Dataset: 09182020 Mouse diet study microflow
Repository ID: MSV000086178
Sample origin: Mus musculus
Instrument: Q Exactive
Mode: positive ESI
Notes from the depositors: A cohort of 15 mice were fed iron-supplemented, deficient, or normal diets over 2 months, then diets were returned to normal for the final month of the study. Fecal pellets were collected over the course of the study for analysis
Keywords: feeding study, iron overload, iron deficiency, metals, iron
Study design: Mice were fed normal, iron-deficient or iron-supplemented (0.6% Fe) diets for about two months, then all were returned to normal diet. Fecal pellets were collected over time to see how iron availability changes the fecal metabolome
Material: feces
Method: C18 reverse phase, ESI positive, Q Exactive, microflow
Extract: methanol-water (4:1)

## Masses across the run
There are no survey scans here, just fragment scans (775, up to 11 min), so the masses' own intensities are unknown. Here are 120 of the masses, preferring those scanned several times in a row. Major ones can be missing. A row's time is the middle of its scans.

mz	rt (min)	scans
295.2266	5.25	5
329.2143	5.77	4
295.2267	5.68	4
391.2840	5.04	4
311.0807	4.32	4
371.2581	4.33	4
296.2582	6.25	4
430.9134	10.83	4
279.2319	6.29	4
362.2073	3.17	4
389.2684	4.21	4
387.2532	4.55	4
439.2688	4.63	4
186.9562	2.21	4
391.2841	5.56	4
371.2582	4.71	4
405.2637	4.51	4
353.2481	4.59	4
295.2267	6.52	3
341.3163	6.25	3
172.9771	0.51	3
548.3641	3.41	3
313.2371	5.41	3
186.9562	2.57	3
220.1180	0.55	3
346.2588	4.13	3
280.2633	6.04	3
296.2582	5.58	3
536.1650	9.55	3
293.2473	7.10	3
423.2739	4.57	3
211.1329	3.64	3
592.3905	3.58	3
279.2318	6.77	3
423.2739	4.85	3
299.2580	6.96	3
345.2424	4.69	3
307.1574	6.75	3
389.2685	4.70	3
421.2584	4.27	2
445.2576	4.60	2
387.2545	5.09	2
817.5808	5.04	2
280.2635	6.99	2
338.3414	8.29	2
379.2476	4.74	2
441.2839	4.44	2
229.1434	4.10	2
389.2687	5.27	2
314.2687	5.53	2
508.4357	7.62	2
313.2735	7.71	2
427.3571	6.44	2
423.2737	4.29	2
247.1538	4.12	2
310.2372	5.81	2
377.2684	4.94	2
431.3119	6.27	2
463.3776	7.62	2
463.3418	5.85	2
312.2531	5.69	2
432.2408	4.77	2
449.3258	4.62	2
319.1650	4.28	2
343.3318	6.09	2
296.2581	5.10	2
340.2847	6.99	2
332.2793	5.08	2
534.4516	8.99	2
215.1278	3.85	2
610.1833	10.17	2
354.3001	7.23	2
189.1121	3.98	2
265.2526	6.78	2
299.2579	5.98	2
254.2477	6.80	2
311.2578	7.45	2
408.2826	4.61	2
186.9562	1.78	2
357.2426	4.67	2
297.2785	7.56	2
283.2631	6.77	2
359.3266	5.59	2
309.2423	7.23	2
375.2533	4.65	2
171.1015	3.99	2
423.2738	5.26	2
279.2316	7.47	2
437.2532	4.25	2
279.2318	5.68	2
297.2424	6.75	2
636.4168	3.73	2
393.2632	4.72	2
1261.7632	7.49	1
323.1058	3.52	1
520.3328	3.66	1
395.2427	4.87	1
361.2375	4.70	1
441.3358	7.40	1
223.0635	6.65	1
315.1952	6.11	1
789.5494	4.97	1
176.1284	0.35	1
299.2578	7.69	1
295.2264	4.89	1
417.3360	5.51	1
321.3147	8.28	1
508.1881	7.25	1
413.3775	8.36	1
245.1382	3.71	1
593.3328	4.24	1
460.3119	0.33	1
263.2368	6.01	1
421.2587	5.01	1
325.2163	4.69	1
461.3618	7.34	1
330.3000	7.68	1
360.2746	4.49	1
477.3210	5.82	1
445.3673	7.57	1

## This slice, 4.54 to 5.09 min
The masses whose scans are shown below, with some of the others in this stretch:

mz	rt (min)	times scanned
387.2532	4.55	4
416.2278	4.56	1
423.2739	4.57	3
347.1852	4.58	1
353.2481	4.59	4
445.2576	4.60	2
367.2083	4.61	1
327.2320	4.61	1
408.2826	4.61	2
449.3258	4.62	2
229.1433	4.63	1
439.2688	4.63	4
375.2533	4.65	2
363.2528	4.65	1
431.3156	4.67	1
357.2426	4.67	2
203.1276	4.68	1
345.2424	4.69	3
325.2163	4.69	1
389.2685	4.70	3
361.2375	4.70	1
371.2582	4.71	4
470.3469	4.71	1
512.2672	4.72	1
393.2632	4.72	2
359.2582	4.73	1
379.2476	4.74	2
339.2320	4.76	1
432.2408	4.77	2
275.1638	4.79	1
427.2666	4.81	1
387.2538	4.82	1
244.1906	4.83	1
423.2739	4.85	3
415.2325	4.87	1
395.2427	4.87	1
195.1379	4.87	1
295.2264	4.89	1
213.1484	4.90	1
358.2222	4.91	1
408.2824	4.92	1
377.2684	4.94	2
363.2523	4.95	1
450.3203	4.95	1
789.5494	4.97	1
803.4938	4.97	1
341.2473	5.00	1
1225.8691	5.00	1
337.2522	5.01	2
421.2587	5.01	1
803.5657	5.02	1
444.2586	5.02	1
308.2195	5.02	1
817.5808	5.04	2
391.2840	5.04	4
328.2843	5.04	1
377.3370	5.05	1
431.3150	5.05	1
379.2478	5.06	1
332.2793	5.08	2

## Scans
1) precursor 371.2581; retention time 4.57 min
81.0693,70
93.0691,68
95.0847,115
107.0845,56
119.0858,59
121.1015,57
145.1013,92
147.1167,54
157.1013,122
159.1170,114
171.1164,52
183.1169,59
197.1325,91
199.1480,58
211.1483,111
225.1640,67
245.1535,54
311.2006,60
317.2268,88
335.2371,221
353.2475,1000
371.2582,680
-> Composition C24H35O3+; not identified further. Likely class: Steroids and steroid derivatives.
Peak formulas, by exact mass:
  81.0693 = C6H9+
  119.0858 = C9H11+
  145.1013 = C11H13+
  157.1013 = C12H13+
  159.1170 = C12H15+
  171.1164 = C13H15+
  183.1169 = C14H15+
  197.1325 = C15H17+
  199.1480 = C15H19+
  211.1483 = C16H19+
  225.1640 = C17H21+
  245.1535 = C16H21O2+
  311.2006 = C21H27O2+ loss of C3H8O
  317.2268 = C24H29+ loss of 3 H2O
  335.2371 = C24H31O+ loss of 2 H2O
  353.2475 = C24H33O2+ loss of H2O
  371.2582 = C24H35O3+ (precursor)

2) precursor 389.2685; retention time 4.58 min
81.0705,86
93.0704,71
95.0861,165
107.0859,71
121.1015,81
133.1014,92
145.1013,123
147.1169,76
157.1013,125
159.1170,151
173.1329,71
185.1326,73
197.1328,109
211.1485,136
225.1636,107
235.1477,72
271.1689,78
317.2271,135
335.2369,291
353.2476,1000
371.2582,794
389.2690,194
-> Composition C24H37O4+; not identified further. Likely class: Steroids and steroid derivatives.
Peak formulas, by exact mass:
  81.0705 = C6H9+
  93.0704 = C7H9+
  95.0861 = C7H11+
  107.0859 = C8H11+
  145.1013 = C11H13+
  157.1013 = C12H13+
  159.1170 = C12H15+
  173.1329 = C13H17+
  185.1326 = C14H17+
  197.1328 = C15H17+
  211.1485 = C16H19+
  225.1636 = C17H21+
  271.1689 = C18H23O2+
  317.2271 = C24H29+
  335.2369 = C24H31O+ loss of 3 H2O
  353.2476 = C24H33O2+ loss of 2 H2O
  371.2582 = C24H35O3+ loss of H2O
  389.2690 = C24H37O4+ (precursor)

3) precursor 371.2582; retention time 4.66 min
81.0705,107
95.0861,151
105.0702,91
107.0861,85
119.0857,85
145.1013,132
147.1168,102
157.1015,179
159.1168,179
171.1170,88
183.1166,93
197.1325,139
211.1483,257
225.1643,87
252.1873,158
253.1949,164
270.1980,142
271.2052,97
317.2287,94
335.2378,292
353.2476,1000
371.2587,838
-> Composition C24H35O3+; not identified further. Likely class: Steroids and steroid derivatives.
Peak formulas, by exact mass:
  81.0705 = C6H9+
  95.0861 = C7H11+
  105.0702 = C8H9+
  107.0861 = C8H11+
  119.0857 = C9H11+
  145.1013 = C11H13+
  157.1015 = C12H13+
  159.1168 = C12H15+
  171.1170 = C13H15+
  183.1166 = C14H15+
  197.1325 = C15H17+
  211.1483 = C16H19+
  225.1643 = C17H21+
  252.1873 = C19H24+•
  253.1949 = C19H25+
  270.1980 = C19H26O+•
  335.2378 = C24H31O+ loss of 2 H2O
  353.2476 = C24H33O2+ loss of H2O
  371.2587 = C24H35O3+ (precursor)

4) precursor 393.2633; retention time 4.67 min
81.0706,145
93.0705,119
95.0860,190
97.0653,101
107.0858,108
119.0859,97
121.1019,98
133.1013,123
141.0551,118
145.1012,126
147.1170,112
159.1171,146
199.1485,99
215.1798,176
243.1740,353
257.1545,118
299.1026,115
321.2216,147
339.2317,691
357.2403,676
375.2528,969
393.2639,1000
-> Composition C23H37O5+; not identified further.
Peak formulas, by exact mass:
  81.0706 = C6H9+
  93.0705 = C7H9+
  95.0860 = C7H11+
  97.0653 = C6H9O+
  107.0858 = C8H11+
  119.0859 = C9H11+
  141.0551 = C7H9O3+
  145.1012 = C11H13+
  159.1171 = C12H15+
  199.1485 = C15H19+
  215.1798 = C16H23+
  243.1740 = C17H23O+
  321.2216 = C23H29O+
  339.2317 = C23H31O2+ loss of 3 H2O
  375.2528 = C23H35O4+ loss of H2O
  393.2639 = C23H37O5+ (precursor)
Structure candidates for C23H36O5 [M+H]+, most likely first:
  CC(CC(=O)O)C1CCC2C3C(O)CC4CC(=O)CCC4(C)C3CC(O)C12C 10%
  none of these 90%

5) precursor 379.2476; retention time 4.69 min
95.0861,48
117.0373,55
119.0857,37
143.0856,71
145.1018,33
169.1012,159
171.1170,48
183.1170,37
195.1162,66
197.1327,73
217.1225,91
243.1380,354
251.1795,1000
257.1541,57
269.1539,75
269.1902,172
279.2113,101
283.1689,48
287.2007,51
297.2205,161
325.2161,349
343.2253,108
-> C22H35O5+; most likely C22H34O5 as [M+H]+. No structure assigned. Likely class: Steroids and steroid derivatives.
Peak formulas, by exact mass:
  95.0861 = C7H11+
  143.0856 = C11H11+
  169.1012 = C13H13+
  171.1170 = C13H15+
  197.1327 = C15H17+
  217.1225 = C14H17O2+
  251.1795 = C19H23+
  269.1902 = C19H25O+
  279.2113 = C21H27+
  287.2007 = C19H27O2+ loss of C3H8O3
  325.2161 = C22H29O2+ loss of 3 H2O

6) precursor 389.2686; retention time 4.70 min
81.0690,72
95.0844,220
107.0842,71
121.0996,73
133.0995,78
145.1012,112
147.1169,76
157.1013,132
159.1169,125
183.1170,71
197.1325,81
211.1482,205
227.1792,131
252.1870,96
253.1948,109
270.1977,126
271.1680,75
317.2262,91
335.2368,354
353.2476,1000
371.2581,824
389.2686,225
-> Composition C24H37O4+; not identified further. Likely class: Steroids and steroid derivatives.
Peak formulas, by exact mass:
  145.1012 = C11H13+
  157.1013 = C12H13+
  159.1169 = C12H15+
  183.1170 = C14H15+
  197.1325 = C15H17+
  211.1482 = C16H19+
  227.1792 = C17H23+
  253.1948 = C19H25+
  270.1977 = C19H26O+•
  317.2262 = C24H29+
  335.2368 = C24H31O+ loss of 3 H2O
  353.2476 = C24H33O2+ loss of 2 H2O
  371.2581 = C24H35O3+ loss of H2O
  389.2686 = C24H37O4+ (precursor)

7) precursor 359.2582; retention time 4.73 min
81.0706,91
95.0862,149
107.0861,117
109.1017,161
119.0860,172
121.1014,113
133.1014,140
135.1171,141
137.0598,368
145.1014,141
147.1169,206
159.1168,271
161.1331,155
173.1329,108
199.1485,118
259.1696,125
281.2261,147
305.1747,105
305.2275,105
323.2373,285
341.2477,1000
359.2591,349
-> Composition C23H35O3+; not identified further. Likely class: Steroids and steroid derivatives.
Peak formulas, by exact mass:
  81.0706 = C6H9+
  95.0862 = C7H11+
  107.0861 = C8H11+
  109.1017 = C8H13+
  119.0860 = C9H11+
  137.0598 = C8H9O2+
  145.1014 = C11H13+
  159.1168 = C12H15+
  161.1331 = C12H17+
  173.1329 = C13H17+
  199.1485 = C15H19+
  259.1696 = C17H23O2+
  281.2261 = C21H29+ loss of C2H6O3
  305.2275 = C23H29+ loss of 3 H2O
  323.2373 = C23H31O+ loss of 2 H2O
  341.2477 = C23H33O2+ loss of H2O
  359.2591 = C23H35O3+ (precursor)
Structure candidates, most likely first:
  Nor-3k, 7a-COOH, CC(CC(=O)O)C1CCC2C3C(O)CC4CC(=O)CCC4(C)C3CCC12C as [M+H-H2O]+ 26%
  CC(CC(=O)O)C1CCC2C3CC(O)C4CC(=O)CCC4(C)C3CCC12C as [M+H-H2O]+ 10%
  CC12CCC(O)CC1CCC1C2CCC23CC4COC4C(=O)C2CCC13 as [M+H]+ 4%
  CC12CCC(=O)CC1CCC1C2CCC2(C)C1CCC21CCCC(=O)O1 as [M+H]+ 4%
  none of these 56%

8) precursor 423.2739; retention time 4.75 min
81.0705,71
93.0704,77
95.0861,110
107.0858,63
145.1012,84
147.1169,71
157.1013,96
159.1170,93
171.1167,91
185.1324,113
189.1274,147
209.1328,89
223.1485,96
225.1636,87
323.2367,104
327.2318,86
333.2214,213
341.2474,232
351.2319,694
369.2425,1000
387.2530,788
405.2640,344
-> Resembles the [M+H]+ spectrum of 3a-7,12-diketo-cholanic-acid (CC(CCC(=O)O)C1CCC2C3C(=O)CC4CC(O)CCC4(C)C3CC(=O)C12C, m/z 405.2636); the precursor differs by +H2O. Ion formula C24H39O6+. Probably water added: a hydrated form, or a less dehydrated ion of the same compound; the site is not known. Treat the relationship as a lead only.
Peak formulas, by exact mass:
  93.0704 = C7H9+
  95.0861 = C7H11+
  107.0858 = C8H11+
  145.1012 = C11H13+
  157.1013 = C12H13+
  159.1170 = C12H15+
  171.1167 = C13H15+
  185.1324 = C14H17+
  189.1274 = C13H17O+
  209.1328 = C16H17+
  223.1485 = C17H19+
  323.2367 = C23H31O+
  333.2214 = C24H29O+
  341.2474 = C23H33O2+
  351.2319 = C24H31O2+
  369.2425 = C24H33O3+ loss of 3 H2O
  387.2530 = C24H35O4+ loss of 2 H2O
  405.2640 = C24H37O5+ loss of H2O

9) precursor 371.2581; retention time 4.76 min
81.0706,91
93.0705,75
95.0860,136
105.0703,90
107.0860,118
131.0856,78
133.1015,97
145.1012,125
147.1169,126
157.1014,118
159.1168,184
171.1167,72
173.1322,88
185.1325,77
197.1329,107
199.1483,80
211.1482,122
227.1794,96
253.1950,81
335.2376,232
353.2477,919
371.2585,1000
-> Composition C24H35O3+; not identified further. Likely class: Steroids and steroid derivatives.
Peak formulas, by exact mass:
  81.0706 = C6H9+
  93.0705 = C7H9+
  95.0860 = C7H11+
  105.0703 = C8H9+
  107.0860 = C8H11+
  131.0856 = C10H11+
  145.1012 = C11H13+
  157.1014 = C12H13+
  159.1168 = C12H15+
  171.1167 = C13H15+
  173.1322 = C13H17+
  185.1325 = C14H17+
  197.1329 = C15H17+
  199.1483 = C15H19+
  211.1482 = C16H19+
  227.1794 = C17H23+
  253.1950 = C19H25+
  335.2376 = C24H31O+ loss of 2 H2O
  353.2477 = C24H33O2+ loss of H2O
  371.2585 = C24H35O3+ (precursor)

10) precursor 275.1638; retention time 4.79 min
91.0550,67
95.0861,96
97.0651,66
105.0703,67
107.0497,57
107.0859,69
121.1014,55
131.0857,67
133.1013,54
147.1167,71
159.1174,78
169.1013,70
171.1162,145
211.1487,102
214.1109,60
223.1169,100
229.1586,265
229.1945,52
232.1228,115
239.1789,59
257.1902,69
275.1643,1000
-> C17H23O3+; most likely C17H22O3 as [M+H]+. No structure assigned.
Peak formulas, by exact mass:
  91.0550 = C7H7+
  95.0861 = C7H11+
  97.0651 = C6H9O+
  105.0703 = C8H9+
  107.0497 = C7H7O+
  107.0859 = C8H11+
  131.0857 = C10H11+
  159.1174 = C12H15+
  169.1013 = C13H13+
  171.1162 = C13H15+
  211.1487 = C16H19+ loss of CH2O2 + H2O
  229.1586 = C16H21O+ loss of CH2O2
  275.1643 = C17H23O3+ (precursor)
Structure candidates for C17H22O3 [M+H]+, most likely first:
  CC12CCCC3(OC1=O)C2CC=C1CC(=O)CCC13C 18%
  CC1(C(=O)O)CCCC2(C)C3=CC(=O)CCC3=CCC12 7%
  CC12CCC(=O)C=C1CCC1C2=CCCC1(C)C(=O)O 6%
  CC1C(=O)CCC2(C)C1=CCC1(C(=O)O)CCCC=C21 5%
  none of these 64%

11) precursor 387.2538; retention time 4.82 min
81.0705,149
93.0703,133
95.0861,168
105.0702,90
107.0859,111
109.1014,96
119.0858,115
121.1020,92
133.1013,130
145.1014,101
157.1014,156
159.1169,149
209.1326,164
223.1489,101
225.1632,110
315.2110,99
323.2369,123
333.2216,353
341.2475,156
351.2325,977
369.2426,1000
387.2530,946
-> Composition C24H35O4+; not identified further. Likely class: Steroids and steroid derivatives.
Peak formulas, by exact mass:
  81.0705 = C6H9+
  93.0703 = C7H9+
  95.0861 = C7H11+
  105.0702 = C8H9+
  107.0859 = C8H11+
  109.1014 = C8H13+
  119.0858 = C9H11+
  145.1014 = C11H13+
  157.1014 = C12H13+
  159.1169 = C12H15+
  209.1326 = C16H17+
  223.1489 = C17H19+
  315.2110 = C24H27+
  323.2369 = C23H31O+ loss of CH2O2 + H2O
  333.2216 = C24H29O+ loss of 3 H2O
  341.2475 = C23H33O2+ loss of CH2O2
  351.2325 = C24H31O2+ loss of 2 H2O
  369.2426 = C24H33O3+ loss of H2O
  387.2530 = C24H35O4+ (precursor)

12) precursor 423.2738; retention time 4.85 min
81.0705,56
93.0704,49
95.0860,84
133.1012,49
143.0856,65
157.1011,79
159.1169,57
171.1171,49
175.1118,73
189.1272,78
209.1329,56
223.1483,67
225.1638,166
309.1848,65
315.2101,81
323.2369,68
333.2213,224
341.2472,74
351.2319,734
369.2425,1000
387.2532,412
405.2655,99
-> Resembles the [M+H]+ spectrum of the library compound (CCC(CO)OC(=O)CCC(C)C1CCC2C3C(=O)CC4CC(O)CCC4(C)C3CC(=O)C12C, m/z 477.3211); the precursor differs by -C4H6. Ion C24H39O6+, neutral C24H38O6. The link is tentative.
Peak formulas, by exact mass:
  93.0704 = C7H9+
  95.0860 = C7H11+
  143.0856 = C11H11+
  157.1011 = C12H13+
  159.1169 = C12H15+
  171.1171 = C13H15+
  175.1118 = C12H15O+
  209.1329 = C16H17+
  223.1483 = C17H19+
  309.1848 = C21H25O2+
  323.2369 = C23H31O+
  333.2213 = C24H29O+
  351.2319 = C24H31O2+
  369.2425 = C24H33O3+ loss of 3 H2O
  387.2532 = C24H35O4+ loss of 2 H2O
  405.2655 = C24H37O5+ loss of H2O

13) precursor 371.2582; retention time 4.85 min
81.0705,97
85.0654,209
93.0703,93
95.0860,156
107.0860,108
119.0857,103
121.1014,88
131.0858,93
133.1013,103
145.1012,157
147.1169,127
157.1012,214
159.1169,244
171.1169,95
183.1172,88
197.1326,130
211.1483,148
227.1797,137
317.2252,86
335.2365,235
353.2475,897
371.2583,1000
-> Composition C24H35O3+; not identified further. Likely class: Steroids and steroid derivatives.
Peak formulas, by exact mass:
  81.0705 = C6H9+
  85.0654 = C5H9O+
  93.0703 = C7H9+
  95.0860 = C7H11+
  107.0860 = C8H11+
  119.0857 = C9H11+
  131.0858 = C10H11+
  145.1012 = C11H13+
  157.1012 = C12H13+
  159.1169 = C12H15+
  171.1169 = C13H15+
  183.1172 = C14H15+
  197.1326 = C15H17+
  211.1483 = C16H19+
  227.1797 = C17H23+
  353.2475 = C24H33O2+ loss of H2O
  371.2583 = C24H35O3+ (precursor)

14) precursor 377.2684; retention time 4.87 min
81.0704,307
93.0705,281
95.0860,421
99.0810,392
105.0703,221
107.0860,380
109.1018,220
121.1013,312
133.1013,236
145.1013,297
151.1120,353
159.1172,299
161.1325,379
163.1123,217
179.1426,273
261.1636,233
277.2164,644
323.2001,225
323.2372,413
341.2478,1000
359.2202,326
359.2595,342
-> Composition C23H37O4+; not identified further.
Peak formulas, by exact mass:
  81.0704 = C6H9+
  93.0705 = C7H9+
  95.0860 = C7H11+
  99.0810 = C6H11O+
  105.0703 = C8H9+
  107.0860 = C8H11+
  109.1018 = C8H13+
  145.1013 = C11H13+
  151.1120 = C10H15O+
  159.1172 = C12H15+
  161.1325 = C12H17+
  163.1123 = C11H15O+
  179.1426 = C12H19O+
  261.1636 = C20H21+
  277.2164 = C18H29O2+
  323.2372 = C23H31O+ loss of 3 H2O
  341.2478 = C23H33O2+ loss of 2 H2O
  359.2595 = C23H35O3+ loss of H2O

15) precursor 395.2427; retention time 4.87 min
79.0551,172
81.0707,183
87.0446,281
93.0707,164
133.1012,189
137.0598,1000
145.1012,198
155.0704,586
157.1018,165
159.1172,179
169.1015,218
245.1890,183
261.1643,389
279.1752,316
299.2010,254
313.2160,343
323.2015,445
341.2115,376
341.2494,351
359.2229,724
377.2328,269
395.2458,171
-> Composition C22H35O6+; not identified further.
Peak formulas, by exact mass:
  79.0551 = C6H7+
  81.0707 = C6H9+
  87.0446 = C4H7O2+
  93.0707 = C7H9+
  137.0598 = C8H9O2+
  145.1012 = C11H13+
  155.0704 = C8H11O3+
  157.1018 = C12H13+
  159.1172 = C12H15+
  169.1015 = C13H13+
  261.1643 = C20H21+
  279.1752 = C20H23O+
  299.2010 = C20H27O2+
  313.2160 = C21H29O2+
  323.2015 = C22H27O2+
  341.2115 = C22H29O3+ loss of 3 H2O
  359.2229 = C22H31O4+ loss of 2 H2O
  377.2328 = C22H33O5+ loss of H2O
  395.2458 = C22H35O6+ (precursor)

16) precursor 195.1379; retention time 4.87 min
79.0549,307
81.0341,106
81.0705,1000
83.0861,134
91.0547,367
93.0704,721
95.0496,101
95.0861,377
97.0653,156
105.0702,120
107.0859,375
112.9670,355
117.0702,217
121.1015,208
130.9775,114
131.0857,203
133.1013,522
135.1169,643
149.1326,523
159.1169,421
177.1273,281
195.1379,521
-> Composition C12H19O2+; not identified further.
Peak formulas, by exact mass:
  79.0549 = C6H7+
  81.0341 = C5H5O+
  81.0705 = C6H9+
  83.0861 = C6H11+
  91.0547 = C7H7+
  93.0704 = C7H9+
  95.0496 = C6H7O+
  95.0861 = C7H11+
  97.0653 = C6H9O+ loss of C6H10O
  105.0702 = C8H9+ loss of C4H10O2
  107.0859 = C8H11+ loss of C4H8O2
  117.0702 = C9H9+
  131.0857 = C10H11+
  149.1326 = C11H17+ loss of CH2O2
  159.1169 = C12H15+ loss of 2 H2O
  177.1273 = C12H17O+ loss of H2O
  195.1379 = C12H19O2+ (precursor)

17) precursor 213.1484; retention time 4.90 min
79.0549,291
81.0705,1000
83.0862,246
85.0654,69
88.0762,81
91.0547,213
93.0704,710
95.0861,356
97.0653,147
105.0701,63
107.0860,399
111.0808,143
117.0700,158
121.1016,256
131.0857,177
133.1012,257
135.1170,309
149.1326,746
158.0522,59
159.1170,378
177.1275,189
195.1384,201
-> Composition C12H21O3+; not identified further.
Peak formulas, by exact mass:
  79.0549 = C6H7+
  81.0705 = C6H9+
  83.0862 = C6H11+
  85.0654 = C5H9O+
  91.0547 = C7H7+
  93.0704 = C7H9+
  95.0861 = C7H11+
  97.0653 = C6H9O+
  105.0701 = C8H9+
  107.0860 = C8H11+
  111.0808 = C7H11O+
  117.0700 = C9H9+
  131.0857 = C10H11+
  149.1326 = C11H17+ loss of CH2O2 + H2O
  159.1170 = C12H15+ loss of 3 H2O
  177.1275 = C12H17O+ loss of 2 H2O
  195.1384 = C12H19O2+ loss of H2O

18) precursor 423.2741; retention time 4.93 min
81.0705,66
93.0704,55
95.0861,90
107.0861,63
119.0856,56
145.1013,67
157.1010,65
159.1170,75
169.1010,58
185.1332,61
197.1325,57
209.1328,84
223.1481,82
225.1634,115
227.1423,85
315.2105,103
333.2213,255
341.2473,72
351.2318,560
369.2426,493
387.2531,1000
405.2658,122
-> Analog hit: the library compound | CC(CCC(=O)O)C1CCC2C3C(=O)C(O)C4CC(O)CCC4(C)C3CCC12C | [M+H]+ | delta +15.9949 | +O. That gives C24H38O6 ([M+H]+). Treat the relationship as a lead only.
Peak formulas, by exact mass:
  81.0705 = C6H9+
  93.0704 = C7H9+
  95.0861 = C7H11+
  107.0861 = C8H11+
  119.0856 = C9H11+
  145.1013 = C11H13+
  157.1010 = C12H13+
  159.1170 = C12H15+
  169.1010 = C13H13+
  185.1332 = C14H17+
  197.1325 = C15H17+
  225.1634 = C17H21+
  333.2213 = C24H29O+
  341.2473 = C23H33O2+
  351.2318 = C24H31O2+
  369.2426 = C24H33O3+ loss of 3 H2O
  387.2531 = C24H35O4+ loss of 2 H2O

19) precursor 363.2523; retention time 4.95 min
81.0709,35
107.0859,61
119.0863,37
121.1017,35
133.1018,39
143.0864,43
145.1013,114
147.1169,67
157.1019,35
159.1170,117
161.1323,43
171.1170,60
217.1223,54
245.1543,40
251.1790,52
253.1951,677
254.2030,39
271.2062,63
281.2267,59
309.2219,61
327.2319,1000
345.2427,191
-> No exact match. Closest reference: cholic acid, CC(CCC(=O)O)C1CCC2C3C(O)CC4CC(O)CCC4(C)C3CC(O)C12C ([M+H-H2O]+ 391.2843), shifted by -28.0313 (-C2H4). Ion formula C22H35O4+. The scaffold is a hypothesis.
Peak formulas, by exact mass:
  81.0709 = C6H9+
  107.0859 = C8H11+
  119.0863 = C9H11+
  143.0864 = C11H11+
  145.1013 = C11H13+
  157.1019 = C12H13+
  159.1170 = C12H15+
  161.1323 = C12H17+
  171.1170 = C13H15+
  217.1223 = C14H17O2+
  245.1543 = C16H21O2+
  281.2267 = C21H29+
  309.2219 = C22H29O+ loss of 3 H2O
  327.2319 = C22H31O2+ loss of 2 H2O
  345.2427 = C22H33O3+ loss of H2O

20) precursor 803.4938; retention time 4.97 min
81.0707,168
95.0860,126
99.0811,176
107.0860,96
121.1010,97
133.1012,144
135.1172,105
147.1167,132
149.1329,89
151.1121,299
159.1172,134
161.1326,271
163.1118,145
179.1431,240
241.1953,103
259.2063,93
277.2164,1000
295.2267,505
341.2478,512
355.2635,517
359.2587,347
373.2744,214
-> Best ion formula, uncertain: C45H71O12+.
Peak formulas, by exact mass:
  81.0707 = C6H9+
  95.0860 = C7H11+
  99.0811 = C6H11O+
  107.0860 = C8H11+
  149.1329 = C11H17+
  151.1121 = C10H15O+
  159.1172 = C12H15+
  161.1326 = C12H17+
  163.1118 = C11H15O+
  179.1431 = C12H19O+
  241.1953 = C18H25+
  259.2063 = C18H27O+
  277.2164 = C18H29O2+
  295.2267 = C18H31O3+
  341.2478 = C23H33O2+
  355.2635 = C24H35O2+
  359.2587 = C23H35O3+
  373.2744 = C24H37O3+

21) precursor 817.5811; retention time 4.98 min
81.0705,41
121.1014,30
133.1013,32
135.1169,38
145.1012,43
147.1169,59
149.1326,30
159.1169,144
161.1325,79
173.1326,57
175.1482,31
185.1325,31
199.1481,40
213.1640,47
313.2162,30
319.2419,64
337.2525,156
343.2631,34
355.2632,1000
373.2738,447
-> Composition C48H81O10+; not identified further. Likely class: Steroids and steroid derivatives.
Peak formulas, by exact mass:
  81.0705 = C6H9+
  145.1012 = C11H13+
  159.1169 = C12H15+
  161.1325 = C12H17+
  173.1326 = C13H17+
  199.1481 = C15H19+
  213.1640 = C16H21+
  319.2419 = C24H31+
  337.2525 = C24H33O+
  355.2632 = C24H35O2+
  373.2738 = C24H37O3+

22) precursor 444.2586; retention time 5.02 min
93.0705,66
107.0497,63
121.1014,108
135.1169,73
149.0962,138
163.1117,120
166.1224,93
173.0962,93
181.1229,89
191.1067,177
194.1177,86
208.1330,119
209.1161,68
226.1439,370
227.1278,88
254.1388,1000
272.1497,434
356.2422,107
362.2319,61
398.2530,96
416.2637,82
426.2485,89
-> C22H38NO8+; most likely C22H37NO8 as [M+H]+. No structure assigned.
Peak formulas, by exact mass:
  93.0705 = C7H9+
  107.0497 = C7H7O+
  149.0962 = C10H13O+
  163.1117 = C11H15O+
  166.1224 = C10H16NO+
  173.0962 = C12H13O+
  181.1229 = C11H17O2+
  191.1067 = C12H15O2+
  194.1177 = C11H16NO2+
  208.1330 = C12H18NO2+
  226.1439 = C12H20NO3+
  227.1278 = C12H19O4+
  254.1388 = C13H20NO4+
  272.1497 = C13H22NO5+
  426.2485 = C22H36NO7+ loss of H2O

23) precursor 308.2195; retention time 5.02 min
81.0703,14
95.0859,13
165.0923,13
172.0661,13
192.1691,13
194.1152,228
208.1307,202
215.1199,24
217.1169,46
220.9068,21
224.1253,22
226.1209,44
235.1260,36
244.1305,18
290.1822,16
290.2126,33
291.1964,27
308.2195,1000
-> C16H31NNaO3+; most likely C16H31NO3 as [M+Na]+. No structure assigned.
Peak formulas, by exact mass:
  81.0703 = C6H9+
  95.0859 = C7H11+
  165.0923 = C10H13O2+
  194.1152 = C9H17NNaO2+
  208.1307 = C10H19NNaO2+
  224.1253 = C10H19NNaO3+ loss of C6H12
  308.2195 = C16H31NNaO3+ (precursor)

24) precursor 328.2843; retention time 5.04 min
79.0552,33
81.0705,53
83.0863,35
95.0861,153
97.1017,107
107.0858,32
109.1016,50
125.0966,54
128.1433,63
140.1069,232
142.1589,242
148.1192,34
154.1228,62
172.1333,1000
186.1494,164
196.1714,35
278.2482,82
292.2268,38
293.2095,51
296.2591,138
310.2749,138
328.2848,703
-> Composition C19H38NO3+; not identified further.
Peak formulas, by exact mass:
  81.0705 = C6H9+
  95.0861 = C7H11+
  97.1017 = C7H13+
  109.1016 = C8H13+
  125.0966 = C8H13O+
  128.1433 = C8H18N+
  140.1069 = C8H14NO+
  142.1589 = C9H20N+
  154.1228 = C9H16NO+
  172.1333 = C9H18NO2+
  186.1494 = C10H20NO2+
  278.2482 = C18H32NO+
  296.2591 = C18H34NO2+ loss of CH4O
  310.2749 = C19H36NO2+ loss of H2O
  328.2848 = C19H38NO3+ (precursor)

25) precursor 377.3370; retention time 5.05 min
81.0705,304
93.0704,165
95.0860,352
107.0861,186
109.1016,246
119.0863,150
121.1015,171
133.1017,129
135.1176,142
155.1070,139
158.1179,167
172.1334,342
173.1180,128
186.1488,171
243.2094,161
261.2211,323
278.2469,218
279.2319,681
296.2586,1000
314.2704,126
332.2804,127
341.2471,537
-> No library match. No formula scored well. Neutral losses: C2H7N to 332.2804. By mass alone: 173.1180 C9H17O3+, 172.1334 C9H18NO2+, 158.1179 C8H16NO2+, 155.1070 C9H15O2+, 119.0863 C9H11+, 109.1016 C8H13+, 107.0861 C8H11+, 95.0860 C7H11+, 93.0704 C7H9+, 81.0705 C6H9+.

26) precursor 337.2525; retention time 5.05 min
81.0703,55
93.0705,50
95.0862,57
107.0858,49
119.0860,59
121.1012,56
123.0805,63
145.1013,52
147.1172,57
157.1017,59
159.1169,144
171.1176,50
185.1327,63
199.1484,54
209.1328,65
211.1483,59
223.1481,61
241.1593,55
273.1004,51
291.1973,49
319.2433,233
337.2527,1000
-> Best ion formula, uncertain: C24H33O+. Possibly formed in the source.
Peak formulas, by exact mass:
  81.0703 = C6H9+
  93.0705 = C7H9+
  95.0862 = C7H11+
  107.0858 = C8H11+
  119.0860 = C9H11+
  123.0805 = C8H11O+
  145.1013 = C11H13+
  157.1017 = C12H13+
  159.1169 = C12H15+
  171.1176 = C13H15+
  185.1327 = C14H17+
  199.1484 = C15H19+
  209.1328 = C16H17+
  211.1483 = C16H19+
  223.1481 = C17H19+
  241.1593 = C17H21O+ loss of C7H12
  319.2433 = C24H31+ loss of H2O
  337.2527 = C24H33O+ (precursor)

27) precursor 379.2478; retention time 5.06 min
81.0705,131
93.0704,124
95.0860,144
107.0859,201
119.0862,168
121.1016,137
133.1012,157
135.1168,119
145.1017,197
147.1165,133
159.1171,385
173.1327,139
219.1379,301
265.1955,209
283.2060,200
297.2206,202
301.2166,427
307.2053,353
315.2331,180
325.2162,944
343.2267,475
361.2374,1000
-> Composition C22H35O5+; not identified further.
Peak formulas, by exact mass:
  81.0705 = C6H9+
  93.0704 = C7H9+
  95.0860 = C7H11+
  107.0859 = C8H11+
  119.0862 = C9H11+
  145.1017 = C11H13+
  159.1171 = C12H15+
  173.1327 = C13H17+
  219.1379 = C14H19O2+
  265.1955 = C20H25+
  283.2060 = C20H27O+
  301.2166 = C20H29O2+ loss of C2H6O3
  315.2331 = C21H31O2+ loss of CH2O2 + H2O
  325.2162 = C22H29O2+ loss of 3 H2O
  343.2267 = C22H31O3+ loss of 2 H2O
  361.2374 = C22H33O4+ loss of H2O

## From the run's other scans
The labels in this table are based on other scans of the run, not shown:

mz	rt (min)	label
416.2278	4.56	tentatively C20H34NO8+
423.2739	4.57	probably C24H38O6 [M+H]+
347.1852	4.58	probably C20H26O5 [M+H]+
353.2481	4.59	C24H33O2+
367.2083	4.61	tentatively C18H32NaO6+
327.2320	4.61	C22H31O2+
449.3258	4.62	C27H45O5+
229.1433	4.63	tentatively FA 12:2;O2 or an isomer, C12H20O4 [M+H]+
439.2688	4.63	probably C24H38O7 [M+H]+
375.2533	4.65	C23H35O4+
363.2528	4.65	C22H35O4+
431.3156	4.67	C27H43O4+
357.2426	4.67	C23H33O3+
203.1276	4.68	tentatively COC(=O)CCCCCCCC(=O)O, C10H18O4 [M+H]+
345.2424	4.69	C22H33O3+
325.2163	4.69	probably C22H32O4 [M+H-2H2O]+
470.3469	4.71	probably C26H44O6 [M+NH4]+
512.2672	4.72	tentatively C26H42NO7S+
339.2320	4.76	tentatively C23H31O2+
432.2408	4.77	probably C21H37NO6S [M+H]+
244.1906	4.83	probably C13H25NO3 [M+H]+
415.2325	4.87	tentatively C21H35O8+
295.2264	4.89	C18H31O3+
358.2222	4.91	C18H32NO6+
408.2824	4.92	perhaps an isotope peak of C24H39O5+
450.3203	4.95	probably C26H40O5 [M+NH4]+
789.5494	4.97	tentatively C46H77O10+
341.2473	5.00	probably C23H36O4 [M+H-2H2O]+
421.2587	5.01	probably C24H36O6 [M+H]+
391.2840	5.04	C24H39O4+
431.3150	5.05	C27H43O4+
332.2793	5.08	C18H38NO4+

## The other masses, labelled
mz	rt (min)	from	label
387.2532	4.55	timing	probably [M+H-2H2O]+ of the molecule that gives 423.2739 (C24H38O6)
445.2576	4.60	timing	probably [M+Na]+ of the molecule that gives 423.2739 (C24H38O6)
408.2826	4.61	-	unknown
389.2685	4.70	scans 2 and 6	C24H37O4+
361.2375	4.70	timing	probably [M+H-H2O]+ of the molecule that gives 379.2476 (C22H34O5)
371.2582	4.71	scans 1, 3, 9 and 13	C24H35O3+
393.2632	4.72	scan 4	C23H37O5+
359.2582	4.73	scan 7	C23H35O3+
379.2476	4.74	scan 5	probably C22H34O5 [M+H]+
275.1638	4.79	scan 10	probably C17H22O3 [M+H]+
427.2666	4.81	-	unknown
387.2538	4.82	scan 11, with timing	probably [M+H-2H2O]+ of the molecule that gives 423.2739 (C24H38O6)
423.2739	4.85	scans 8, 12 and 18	probably C24H38O6 [M+H]+
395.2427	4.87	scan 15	C22H35O6+
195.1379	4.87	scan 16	C12H19O2+
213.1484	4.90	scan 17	C12H21O3+
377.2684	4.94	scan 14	C23H37O4+
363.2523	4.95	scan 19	C22H35O4+
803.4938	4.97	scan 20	tentatively C45H71O12+
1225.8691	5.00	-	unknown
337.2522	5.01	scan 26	tentatively C24H33O+
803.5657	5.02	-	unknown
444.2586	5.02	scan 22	probably C22H37NO8 [M+H]+
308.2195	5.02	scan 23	probably C16H31NO3 [M+Na]+
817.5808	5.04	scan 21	C48H81O10+
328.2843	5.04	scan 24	C19H38NO3+
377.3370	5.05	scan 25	unknown
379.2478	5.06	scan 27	C22H35O5+

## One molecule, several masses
- At 4.57 min, 3 masses probably come from one molecule, C24H38O6: 423.2739 [M+H]+, 445.2576 [M+Na]+ and 387.2532 [M+H-2H2O]+.
- At 4.74 min, 2 masses probably come from one molecule, C22H34O5: 379.2476 [M+H]+ and 361.2375 [M+H-H2O]+.
- At 4.85 min, 2 masses probably come from one molecule, C24H38O6: 423.2739 [M+H]+ and 387.2538 [M+H-2H2O]+.